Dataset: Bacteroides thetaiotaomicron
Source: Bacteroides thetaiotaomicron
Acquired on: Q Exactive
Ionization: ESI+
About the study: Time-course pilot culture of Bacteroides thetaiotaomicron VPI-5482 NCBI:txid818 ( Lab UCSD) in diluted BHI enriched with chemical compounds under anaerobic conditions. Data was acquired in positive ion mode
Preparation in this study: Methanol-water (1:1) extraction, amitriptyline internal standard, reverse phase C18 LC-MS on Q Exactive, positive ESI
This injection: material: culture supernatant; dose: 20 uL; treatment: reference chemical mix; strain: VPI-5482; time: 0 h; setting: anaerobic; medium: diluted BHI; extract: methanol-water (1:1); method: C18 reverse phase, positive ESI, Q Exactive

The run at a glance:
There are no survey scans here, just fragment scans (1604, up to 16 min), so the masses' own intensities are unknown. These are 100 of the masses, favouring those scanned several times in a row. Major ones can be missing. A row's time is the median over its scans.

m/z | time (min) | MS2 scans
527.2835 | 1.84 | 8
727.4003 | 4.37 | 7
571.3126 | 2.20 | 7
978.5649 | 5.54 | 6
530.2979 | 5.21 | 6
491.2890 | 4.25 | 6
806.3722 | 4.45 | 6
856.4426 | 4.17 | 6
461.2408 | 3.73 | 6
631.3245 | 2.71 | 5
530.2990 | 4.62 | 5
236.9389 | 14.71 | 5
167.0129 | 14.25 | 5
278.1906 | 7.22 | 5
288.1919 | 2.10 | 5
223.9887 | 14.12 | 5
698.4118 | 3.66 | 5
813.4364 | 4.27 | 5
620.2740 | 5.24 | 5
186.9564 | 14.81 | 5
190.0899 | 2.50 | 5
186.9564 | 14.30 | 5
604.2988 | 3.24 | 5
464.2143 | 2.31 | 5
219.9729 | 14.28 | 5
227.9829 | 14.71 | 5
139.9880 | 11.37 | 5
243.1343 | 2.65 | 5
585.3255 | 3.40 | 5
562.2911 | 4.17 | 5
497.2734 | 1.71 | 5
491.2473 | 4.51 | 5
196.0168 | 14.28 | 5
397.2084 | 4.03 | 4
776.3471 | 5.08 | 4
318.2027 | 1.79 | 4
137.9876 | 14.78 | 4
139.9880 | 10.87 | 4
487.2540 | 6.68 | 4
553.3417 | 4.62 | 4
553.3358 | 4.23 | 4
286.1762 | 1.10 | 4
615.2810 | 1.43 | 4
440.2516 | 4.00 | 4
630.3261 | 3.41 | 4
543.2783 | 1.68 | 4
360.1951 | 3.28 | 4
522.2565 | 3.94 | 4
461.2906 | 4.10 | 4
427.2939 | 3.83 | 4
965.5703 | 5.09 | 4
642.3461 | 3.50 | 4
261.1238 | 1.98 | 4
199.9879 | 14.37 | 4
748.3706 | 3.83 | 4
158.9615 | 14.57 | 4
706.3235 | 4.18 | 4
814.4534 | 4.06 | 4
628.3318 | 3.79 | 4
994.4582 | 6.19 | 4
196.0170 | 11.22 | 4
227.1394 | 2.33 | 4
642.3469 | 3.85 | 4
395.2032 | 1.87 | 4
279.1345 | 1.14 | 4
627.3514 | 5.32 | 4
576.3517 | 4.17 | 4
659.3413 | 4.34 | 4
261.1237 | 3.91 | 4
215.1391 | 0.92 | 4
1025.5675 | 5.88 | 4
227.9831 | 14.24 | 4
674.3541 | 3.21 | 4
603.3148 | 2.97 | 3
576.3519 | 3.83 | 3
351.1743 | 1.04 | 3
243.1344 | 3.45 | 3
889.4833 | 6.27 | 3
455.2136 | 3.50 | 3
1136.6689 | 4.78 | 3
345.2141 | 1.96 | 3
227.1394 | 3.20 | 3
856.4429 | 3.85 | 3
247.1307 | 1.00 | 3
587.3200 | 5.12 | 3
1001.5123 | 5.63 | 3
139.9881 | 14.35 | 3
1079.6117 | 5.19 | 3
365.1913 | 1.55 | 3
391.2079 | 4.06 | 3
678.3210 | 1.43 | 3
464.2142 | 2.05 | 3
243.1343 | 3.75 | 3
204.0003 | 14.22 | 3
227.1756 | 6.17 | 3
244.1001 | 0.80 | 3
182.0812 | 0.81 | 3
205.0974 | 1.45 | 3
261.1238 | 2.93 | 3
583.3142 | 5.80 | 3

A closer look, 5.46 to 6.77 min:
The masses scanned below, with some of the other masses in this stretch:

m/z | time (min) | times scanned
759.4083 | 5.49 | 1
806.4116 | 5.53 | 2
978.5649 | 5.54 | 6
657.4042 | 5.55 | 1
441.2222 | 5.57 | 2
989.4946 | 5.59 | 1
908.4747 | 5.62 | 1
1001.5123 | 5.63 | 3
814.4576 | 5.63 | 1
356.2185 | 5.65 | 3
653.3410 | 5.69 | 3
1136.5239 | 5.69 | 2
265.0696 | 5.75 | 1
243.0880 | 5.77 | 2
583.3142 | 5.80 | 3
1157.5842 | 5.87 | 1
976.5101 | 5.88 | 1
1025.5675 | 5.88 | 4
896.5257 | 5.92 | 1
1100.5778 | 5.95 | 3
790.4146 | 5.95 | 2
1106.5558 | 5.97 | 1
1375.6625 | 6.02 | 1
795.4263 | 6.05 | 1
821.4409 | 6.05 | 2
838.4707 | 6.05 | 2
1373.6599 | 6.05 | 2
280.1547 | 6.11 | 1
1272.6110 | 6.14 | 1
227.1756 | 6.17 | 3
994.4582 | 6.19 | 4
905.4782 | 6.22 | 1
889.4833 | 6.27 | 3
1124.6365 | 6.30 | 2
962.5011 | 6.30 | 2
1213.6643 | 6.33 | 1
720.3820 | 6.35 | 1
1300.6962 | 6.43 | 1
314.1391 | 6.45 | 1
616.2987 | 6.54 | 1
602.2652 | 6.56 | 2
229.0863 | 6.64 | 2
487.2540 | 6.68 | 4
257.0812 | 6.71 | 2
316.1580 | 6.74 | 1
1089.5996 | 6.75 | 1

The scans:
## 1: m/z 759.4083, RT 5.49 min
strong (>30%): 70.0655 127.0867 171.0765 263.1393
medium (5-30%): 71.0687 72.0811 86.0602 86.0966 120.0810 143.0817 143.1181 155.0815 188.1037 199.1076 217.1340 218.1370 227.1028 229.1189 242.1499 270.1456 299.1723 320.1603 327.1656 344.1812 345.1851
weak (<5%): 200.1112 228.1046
By mass alone: 171.0765 C7H11N2O3+, 155.0815 C7H11N2O2+, 143.1181 C7H15N2O+, 143.0817 C6H11N2O2+, 127.0867 C6H11N2O+, 120.0810 C8H10N+, 86.0966 C5H12N+, 86.0602 C4H8NO+, 72.0811 C4H10N+, 70.0655 C4H8N+. Often a marker: 70.0655 (proline immonium); isomers are possible. Formula: undetermined. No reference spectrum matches.

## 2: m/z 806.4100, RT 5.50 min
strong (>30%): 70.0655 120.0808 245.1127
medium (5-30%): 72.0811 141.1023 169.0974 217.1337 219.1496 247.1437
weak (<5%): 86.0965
[M+H]+ of C41H55N7O10; probably CC(NC(=O)C(NC(=O)C(N)Cc1ccccc1)C(C)C)C(=O)N1CCCC1C(=O)NC(Cc1ccccc1)C(=O)N1CCCC1C(=O)NC(CCC(=O)O)C(=O)O or a near isomer.
Annotated peaks:
  247.1437 C14H19N2O2+
  245.1127 C10H17N2O5+
  219.1496 C13H19N2O+
  217.1337 C13H17N2O+
  169.0974 C8H13N2O2+
  141.1023 C7H13N2O+
  120.0808 C8H10N+
  86.0965 C5H12N+
  72.0811 C4H10N+
  70.0655 C4H8N+

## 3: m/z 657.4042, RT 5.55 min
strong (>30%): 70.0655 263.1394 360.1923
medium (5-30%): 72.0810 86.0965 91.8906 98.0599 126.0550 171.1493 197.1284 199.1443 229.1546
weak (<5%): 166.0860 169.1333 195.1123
By mass alone: 171.1493 C9H19N2O+, 126.0550 C6H8NO2+, 98.0599 C5H8NO+, 86.0965 C5H12N+, 72.0810 C4H10N+, 70.0655 C4H8N+. Often a marker: 70.0655 (proline immonium); isomers are possible. Formula: undetermined. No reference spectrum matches.

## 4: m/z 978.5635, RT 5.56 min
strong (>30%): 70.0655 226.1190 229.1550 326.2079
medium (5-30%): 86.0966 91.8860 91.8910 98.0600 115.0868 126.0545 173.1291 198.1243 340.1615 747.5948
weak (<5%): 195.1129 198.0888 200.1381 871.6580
Ion formula probably C45H76N11O13+.
Annotated peaks:
  326.2079 C16H28N3O4+
  229.1550 C11H21N2O3+
  226.1190 C10H16N3O3+
  198.1243 C9H16N3O2+
  195.1129 C10H15N2O2+
  173.1291 C8H17N2O2+
  126.0545 C6H8NO2+
  115.0868 C5H11N2O+
  98.0600 C5H8NO+
  86.0966 C5H12N+
  70.0655 C4H8N+

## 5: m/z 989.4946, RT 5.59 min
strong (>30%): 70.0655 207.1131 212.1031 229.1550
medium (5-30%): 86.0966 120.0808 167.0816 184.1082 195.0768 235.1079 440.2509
Ion formula probably C45H69N10O15+.
Annotated peaks:
  235.1079 C12H15N2O3+
  229.1550 C11H21N2O3+
  212.1031 C9H14N3O3+
  207.1131 C11H15N2O2+
  195.0768 C9H11N2O3+
  184.1082 C8H14N3O2+
  167.0816 C8H11N2O2+
  120.0808 C8H10N+
  86.0966 C5H12N+
  70.0655 C4H8N+

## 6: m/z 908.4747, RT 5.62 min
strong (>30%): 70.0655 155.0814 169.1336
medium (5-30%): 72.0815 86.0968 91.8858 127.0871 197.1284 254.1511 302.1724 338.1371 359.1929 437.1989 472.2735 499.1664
By mass alone: 169.1336 C9H17N2O+, 155.0814 C7H11N2O2+, 127.0871 C6H11N2O+, 86.0968 C5H12N+, 70.0655 C4H8N+. Often a marker: 70.0655 (proline immonium); isomers are possible. Formula: undetermined. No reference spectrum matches.

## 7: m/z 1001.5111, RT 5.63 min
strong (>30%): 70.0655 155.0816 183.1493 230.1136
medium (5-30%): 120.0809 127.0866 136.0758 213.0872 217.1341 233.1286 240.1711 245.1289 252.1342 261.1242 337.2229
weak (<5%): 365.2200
[M+H]+ of C50H68N10O12; a weak lead is CCC(C)C(NC(=O)C1CCCN1C(=O)CNC(=O)C1CCCN1C(=O)C(Cc1ccccc1)NC(=O)C1CCCN1C(=O)C(N)Cc1ccc(O)cc1)C(=O)N1CCCC1C(=O)NC(CC(N)=O)C(=O)O or something close to it.
Possible structures for C50H68N10O12 [M+H]+ (probability):
  CCC(C)C(NC(=O)C1CCCN1C(=O)CNC(=O)C1CCCN1C(=O)C(Cc1ccccc1)NC(=O)C1CCCN1C(=O)C(N)Cc1ccc(O)cc1)C(=O)N1CCCC1C(=O)NC(CC(N)=O)C(=O)O (0.41)
  not listed (0.59)
Annotated peaks:
  365.2200 C19H25N8+
  261.1242 C14H17N2O3+
  252.1342 C12H18N3O3+
  245.1289 C14H17N2O2+
  240.1711 C12H22N3O2+
  233.1286 C13H17N2O2+
  230.1136 C9H16N3O4+
  217.1341 C13H17N2O+
  213.0872 C9H13N2O4+
  183.1493 C10H19N2O+
  155.0816 C7H11N2O2+
  136.0758 C8H10NO+
  127.0866 C6H11N2O+
  120.0809 C8H10N+
  70.0655 C4H8N+

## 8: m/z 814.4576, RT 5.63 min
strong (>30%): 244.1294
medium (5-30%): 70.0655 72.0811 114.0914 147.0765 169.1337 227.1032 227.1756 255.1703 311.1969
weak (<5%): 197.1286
Ion formula probably C37H64N7O13+.
Annotated peaks:
  311.1969 C16H27N2O4+
  255.1703 C13H23N2O3+
  244.1294 C10H18N3O4+
  227.1756 C12H23N2O2+
  197.1286 C10H17N2O2+
  169.1337 C9H17N2O+
  147.0765 C5H11N2O3+
  114.0914 C6H12NO+
  72.0811 C4H10N+
  70.0655 C4H8N+

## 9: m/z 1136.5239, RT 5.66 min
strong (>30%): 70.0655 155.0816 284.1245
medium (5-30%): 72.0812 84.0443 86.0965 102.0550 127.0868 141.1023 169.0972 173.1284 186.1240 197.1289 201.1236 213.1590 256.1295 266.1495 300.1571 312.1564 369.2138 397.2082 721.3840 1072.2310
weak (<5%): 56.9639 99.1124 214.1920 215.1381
By mass alone: 173.1284 C8H17N2O2+, 169.0972 C8H13N2O2+, 155.0816 C7H11N2O2+, 141.1023 C7H13N2O+, 127.0868 C6H11N2O+, 102.0550 C4H8NO2+, 86.0965 C5H12N+, 84.0443 C4H6NO+, 72.0812 C4H10N+, 70.0655 C4H8N+. Often a marker: 86.0965 (leucine or isoleucine immonium), 70.0655 (proline immonium); isomers are possible. Formula: undetermined. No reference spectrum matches.

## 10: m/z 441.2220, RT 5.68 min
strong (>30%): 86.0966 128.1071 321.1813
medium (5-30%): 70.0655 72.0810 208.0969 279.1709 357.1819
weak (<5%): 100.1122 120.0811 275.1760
C21H33N2O8+; most likely C21H32N2O8 as [M+H]+. No structure assigned. Class: Carboxylic acids and derivatives.
Possible structures for C21H32N2O8 [M+H]+ (probability):
  CC(C)CC(NC1OC(CO)C(O)C(O)C1O)C(=O)NC(Cc1ccccc1)C(=O)O (in silico) (0.11)
  not listed (0.89)
Annotated peaks:
  357.1819 C20H25N2O4+
  321.1813 C17H25N2O4+
  279.1709 C15H23N2O3+
  275.1760 C16H23N2O2+
  208.0969 C11H14NO3+
  128.1071 C7H14NO+
  120.0811 C8H10N+
  100.1122 C6H14N+
  86.0966 C5H12N+
  72.0810 C4H10N+
  70.0655 C4H8N+

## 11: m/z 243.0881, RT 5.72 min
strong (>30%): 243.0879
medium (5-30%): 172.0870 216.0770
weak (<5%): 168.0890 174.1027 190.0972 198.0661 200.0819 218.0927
lumichrome, C12H10N4O2, [M+H]+, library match (level 2). SMILES c1(O)nc(O)c2nc3cc(C)c(C)cc3nc2n1.
Annotated peaks:
  243.0879 precursor
  216.0770 C11H10N3O2+ (HCN lost)
  200.0819 C11H10N3O+ (HNCO lost)
  198.0661 C11H8N3O+ (CH3NO lost)
  172.0870 C10H10N3+ (C2HNO2 lost)

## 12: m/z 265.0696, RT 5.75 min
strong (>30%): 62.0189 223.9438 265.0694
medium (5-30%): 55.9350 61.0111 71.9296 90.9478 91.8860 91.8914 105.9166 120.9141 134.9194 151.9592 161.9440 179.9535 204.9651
Comes out with scan 11, and together they fit one molecule, C12H10N4O2, as [M+H]+ there and [M+Na]+ here. So this ion is probably C12H10N4NaO2+.

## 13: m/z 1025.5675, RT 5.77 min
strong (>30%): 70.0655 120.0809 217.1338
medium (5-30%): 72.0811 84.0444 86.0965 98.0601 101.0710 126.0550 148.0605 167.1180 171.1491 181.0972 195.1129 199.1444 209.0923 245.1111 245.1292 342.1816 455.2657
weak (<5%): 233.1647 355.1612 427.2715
Ion formula probably C50H77N10O13+.
Annotated peaks:
  427.2715 C24H35N4O3+
  342.1816 C19H24N3O3+
  245.1292 C14H17N2O2+
  233.1647 C14H21N2O+
  217.1338 C13H17N2O+
  209.0923 C10H13N2O3+
  199.1444 C10H19N2O2+
  195.1129 C10H15N2O2+
  181.0972 C9H13N2O2+
  171.1491 C9H19N2O+
  167.1180 C9H15N2O+
  148.0605 C5H10NO4+
  126.0550 C6H8NO2+
  120.0809 C8H10N+
  101.0710 C4H9N2O+
  98.0601 C5H8NO+
  86.0965 C5H12N+
  84.0444 C4H6NO+
  72.0811 C4H10N+
  70.0655 C4H8N+

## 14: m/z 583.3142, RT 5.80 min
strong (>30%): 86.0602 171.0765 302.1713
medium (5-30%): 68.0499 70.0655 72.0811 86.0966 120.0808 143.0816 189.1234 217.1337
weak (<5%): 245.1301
By mass alone: 171.0765 C7H11N2O3+, 143.0816 C6H11N2O2+, 120.0808 C8H10N+, 86.0966 C5H12N+, 86.0602 C4H8NO+, 72.0811 C4H10N+, 70.0655 C4H8N+, 68.0499 C4H6N+. Often a marker: 86.0966 (leucine or isoleucine immonium), 70.0655 (proline immonium); isomers are possible. Formula: undetermined. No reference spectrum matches.

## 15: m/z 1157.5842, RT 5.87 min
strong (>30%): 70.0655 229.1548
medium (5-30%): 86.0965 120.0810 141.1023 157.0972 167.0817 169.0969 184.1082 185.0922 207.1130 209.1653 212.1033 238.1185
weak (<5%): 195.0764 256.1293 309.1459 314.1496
Ion formula probably C53H81N12O17+.
Annotated peaks:
  314.1496 C17H20N3O3+
  309.1459 C16H17N6O+
  256.1293 C11H18N3O4+
  238.1185 C11H16N3O3+
  229.1548 C11H21N2O3+
  212.1033 C9H14N3O3+
  209.1653 C12H21N2O+
  207.1130 C11H15N2O2+
  195.0764 C9H11N2O3+
  185.0922 C8H13N2O3+
  184.1082 C8H14N3O2+
  169.0969 C8H13N2O2+
  167.0817 C8H11N2O2+
  157.0972 C7H13N2O2+
  141.1023 C7H13N2O+
  120.0810 C8H10N+
  86.0965 C5H12N+
  70.0655 C4H8N+

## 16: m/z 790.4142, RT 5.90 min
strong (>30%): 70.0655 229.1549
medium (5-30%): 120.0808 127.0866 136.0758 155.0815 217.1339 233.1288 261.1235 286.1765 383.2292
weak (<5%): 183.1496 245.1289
[M+H]+ of C41H55N7O9; a weak lead is CCC(C)C(NC(=O)C1CCCN1C(=O)CNC(=O)C1CCCN1C(=O)C(Cc1ccccc1)NC(=O)C1CCCN1C(=O)C(N)Cc1ccc(O)cc1)C(=O)O or something close to it.
Annotated peaks:
  383.2292 C18H31N4O5+
  286.1765 C13H24N3O4+
  261.1235 C14H17N2O3+
  245.1289 C14H17N2O2+
  233.1288 C13H17N2O2+
  229.1549 C11H21N2O3+
  217.1339 C13H17N2O+
  183.1496 C10H19N2O+
  155.0815 C7H11N2O2+
  136.0758 C8H10NO+
  127.0866 C6H11N2O+
  120.0808 C8H10N+
  70.0655 C4H8N+

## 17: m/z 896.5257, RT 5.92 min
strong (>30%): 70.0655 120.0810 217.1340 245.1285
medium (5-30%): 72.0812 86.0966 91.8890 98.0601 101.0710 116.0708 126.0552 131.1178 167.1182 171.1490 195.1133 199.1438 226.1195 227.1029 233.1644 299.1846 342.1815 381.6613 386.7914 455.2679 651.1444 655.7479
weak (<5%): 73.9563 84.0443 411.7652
C45H70N9O10+; most likely C45H69N9O10 as [M+H]+. No structure assigned. Class: Carboxylic acids and derivatives.
Annotated peaks:
  455.2679 C26H31N8+
  342.1815 C19H24N3O3+
  245.1285 C14H17N2O2+
  233.1644 C14H21N2O+
  227.1029 C10H15N2O4+
  226.1195 C10H16N3O3+
  217.1340 C13H17N2O+
  199.1438 C10H19N2O2+
  195.1133 C10H15N2O2+
  171.1490 C9H19N2O+
  167.1182 C9H15N2O+
  131.1178 C6H15N2O+
  126.0552 C6H8NO2+
  120.0810 C8H10N+
  116.0708 C5H10NO2+
  101.0710 C4H9N2O+
  98.0601 C5H8NO+
  86.0966 C5H12N+
  84.0443 C4H6NO+
  72.0812 C4H10N+
  70.0655 C4H8N+

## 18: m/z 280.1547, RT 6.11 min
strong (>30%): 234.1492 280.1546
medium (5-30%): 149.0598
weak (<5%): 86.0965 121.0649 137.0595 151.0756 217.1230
Ion formula C15H22NO4+; adduct and structure open.
Annotated peaks:
  280.1546 precursor
  234.1492 C14H20NO2+ (CH2O2 lost)
  217.1230 C14H17O2+ (CH5NO2 lost)
  151.0756 C9H11O2+
  149.0598 C9H9O2+
  137.0595 C8H9O2+
  121.0649 C8H9O+
  86.0965 C5H12N+

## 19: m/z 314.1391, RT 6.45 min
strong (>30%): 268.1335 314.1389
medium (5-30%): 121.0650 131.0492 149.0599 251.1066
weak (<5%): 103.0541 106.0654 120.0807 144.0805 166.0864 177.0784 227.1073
Ion formula C18H20NO4+; adduct and structure open.
Annotated peaks:
  314.1389 precursor
  268.1335 C17H18NO2+ (CH2O2 lost)
  251.1066 C17H15O2+ (CH5NO2 lost)
  227.1073 C15H15O2+ (C3H5NO2 lost)
  166.0864 C9H12NO2+
  149.0599 C9H9O2+
  144.0805 C10H10N+
  131.0492 C9H7O+
  121.0650 C8H9O+
  120.0807 C8H10N+
  106.0654 C7H8N+
  103.0541 C8H7+

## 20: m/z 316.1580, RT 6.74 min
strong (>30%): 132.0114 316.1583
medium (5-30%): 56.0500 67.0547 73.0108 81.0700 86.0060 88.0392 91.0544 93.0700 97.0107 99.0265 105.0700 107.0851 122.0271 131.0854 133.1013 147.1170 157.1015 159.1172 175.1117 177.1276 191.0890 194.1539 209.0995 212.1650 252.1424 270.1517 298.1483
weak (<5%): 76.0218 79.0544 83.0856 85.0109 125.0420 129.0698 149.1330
C15H26NO4S+; most likely C15H25NO4S as [M+H]+. No structure assigned. Class: Carboxylic acids and derivatives.
Possible structures for C15H25NO4S [M+H]+ (probability):
  O=C(O)CCCCCCC=CCCC1NC(C(=O)O)CS1 (in silico) (0.11)
  not listed (0.89)
Annotated peaks:
  316.1583 precursor
  298.1483 C15H24NO3S+ (H2O lost)
  270.1517 C14H24NO2S+ (CH2O2 lost)
  252.1424 C14H22NOS+ (CH2O2 + H2O lost)
  212.1650 C12H22NO2+
  209.0995 C12H17OS+
  194.1539 C12H20NO+
  191.0890 C12H15S+
  177.1276 C12H17O+
  175.1117 C12H15O+
  159.1172 C12H15+
  157.1015 C12H13+
  149.1330 C11H17+
  147.1170 C11H15+
  133.1013 C10H13+
  132.0114 C4H6NO2S+
  131.0854 C10H11+
  129.0698 C10H9+
  125.0420 C7H9S+
  122.0271 C3H8NO2S+
  107.0851 C8H11+
  105.0700 C8H9+
  99.0265 C5H7S+
  97.0107 C5H5S+
  93.0700 C7H9+
  91.0544 C7H7+
  88.0392 C3H6NO2+
  86.0060 C3H4NS+
  85.0109 C4H5S+
  83.0856 C6H11+
  81.0700 C6H9+
  79.0544 C6H7+
  76.0218 C2H6NS+
  73.0108 C3H5S+
  67.0547 C5H7+
  56.0500 C3H6N+

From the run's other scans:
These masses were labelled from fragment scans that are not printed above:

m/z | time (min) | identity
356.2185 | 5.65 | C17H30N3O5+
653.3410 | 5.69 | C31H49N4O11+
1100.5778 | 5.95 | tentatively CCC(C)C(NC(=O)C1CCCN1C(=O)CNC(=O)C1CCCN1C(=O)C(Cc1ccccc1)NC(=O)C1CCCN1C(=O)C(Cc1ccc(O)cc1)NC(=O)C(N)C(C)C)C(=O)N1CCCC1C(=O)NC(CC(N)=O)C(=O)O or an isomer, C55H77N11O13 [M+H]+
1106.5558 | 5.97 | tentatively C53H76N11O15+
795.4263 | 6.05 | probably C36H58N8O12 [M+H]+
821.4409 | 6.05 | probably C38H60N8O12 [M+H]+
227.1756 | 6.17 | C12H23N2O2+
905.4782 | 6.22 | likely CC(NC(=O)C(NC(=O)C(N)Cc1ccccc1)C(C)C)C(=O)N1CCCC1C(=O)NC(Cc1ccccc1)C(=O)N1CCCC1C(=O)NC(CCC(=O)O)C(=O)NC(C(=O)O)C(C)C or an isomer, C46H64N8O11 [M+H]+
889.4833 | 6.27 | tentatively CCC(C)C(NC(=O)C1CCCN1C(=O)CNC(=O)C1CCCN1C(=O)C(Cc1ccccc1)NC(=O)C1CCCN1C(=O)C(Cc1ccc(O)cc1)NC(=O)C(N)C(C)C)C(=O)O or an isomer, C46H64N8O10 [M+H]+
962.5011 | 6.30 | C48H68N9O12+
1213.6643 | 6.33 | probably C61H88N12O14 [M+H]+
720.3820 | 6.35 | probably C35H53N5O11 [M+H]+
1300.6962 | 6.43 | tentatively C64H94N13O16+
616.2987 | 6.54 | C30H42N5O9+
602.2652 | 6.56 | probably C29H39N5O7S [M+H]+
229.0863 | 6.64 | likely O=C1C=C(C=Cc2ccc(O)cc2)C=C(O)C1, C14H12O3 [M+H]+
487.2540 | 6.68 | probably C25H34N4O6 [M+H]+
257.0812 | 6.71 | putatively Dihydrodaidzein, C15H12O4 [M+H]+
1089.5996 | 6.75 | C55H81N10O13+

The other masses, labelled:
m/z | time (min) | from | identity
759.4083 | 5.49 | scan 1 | unlabelled
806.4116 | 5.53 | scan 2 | likely CC(NC(=O)C(NC(=O)C(N)Cc1ccccc1)C(C)C)C(=O)N1CCCC1C(=O)NC(Cc1ccccc1)C(=O)N1CCCC1C(=O)NC(CCC(=O)O)C(=O)O or an isomer, C41H55N7O10 [M+H]+
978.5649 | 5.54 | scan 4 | tentatively C45H76N11O13+
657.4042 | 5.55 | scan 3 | unlabelled
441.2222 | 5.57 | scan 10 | probably C21H32N2O8 [M+H]+
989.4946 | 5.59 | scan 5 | tentatively C45H69N10O15+
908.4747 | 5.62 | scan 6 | unlabelled
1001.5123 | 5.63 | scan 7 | tentatively CCC(C)C(NC(=O)C1CCCN1C(=O)CNC(=O)C1CCCN1C(=O)C(Cc1ccccc1)NC(=O)C1CCCN1C(=O)C(N)Cc1ccc(O)cc1)C(=O)N1CCCC1C(=O)NC(CC(N)=O)C(=O)O or an isomer, C50H68N10O12 [M+H]+
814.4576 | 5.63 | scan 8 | tentatively C37H64N7O13+
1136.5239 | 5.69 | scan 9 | unlabelled
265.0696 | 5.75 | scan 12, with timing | probably [M+Na]+ of the molecule that gives 243.0880 (putatively lumichrome)
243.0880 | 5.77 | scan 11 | putatively lumichrome, C12H10N4O2 [M+H]+
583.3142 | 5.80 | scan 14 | unlabelled
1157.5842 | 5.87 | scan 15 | tentatively C53H81N12O17+
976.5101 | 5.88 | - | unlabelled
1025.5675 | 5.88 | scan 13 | tentatively C50H77N10O13+
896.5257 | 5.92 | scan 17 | probably C45H69N9O10 [M+H]+
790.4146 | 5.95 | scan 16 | tentatively CCC(C)C(NC(=O)C1CCCN1C(=O)CNC(=O)C1CCCN1C(=O)C(Cc1ccccc1)NC(=O)C1CCCN1C(=O)C(N)Cc1ccc(O)cc1)C(=O)O or an isomer, C41H55N7O9 [M+H]+
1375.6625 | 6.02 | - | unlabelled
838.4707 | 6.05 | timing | probably [M+NH4]+ of the molecule that gives 821.4409 (C38H60N8O12)
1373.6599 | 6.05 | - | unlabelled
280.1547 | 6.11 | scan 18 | C15H22NO4+
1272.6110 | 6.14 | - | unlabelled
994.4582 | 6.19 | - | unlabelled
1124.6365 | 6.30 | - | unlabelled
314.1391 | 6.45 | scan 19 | C18H20NO4+
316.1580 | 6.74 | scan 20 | probably C15H25NO4S [M+H]+

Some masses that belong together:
- At 5.77 min, 2 masses probably come from one molecule, putatively lumichrome (C12H10N4O2): 243.0880 [M+H]+ and 265.0696 [M+Na]+.
- At 6.05 min, 2 masses probably come from one molecule, C38H60N8O12: 821.4409 [M+H]+ and 838.4707 [M+NH4]+.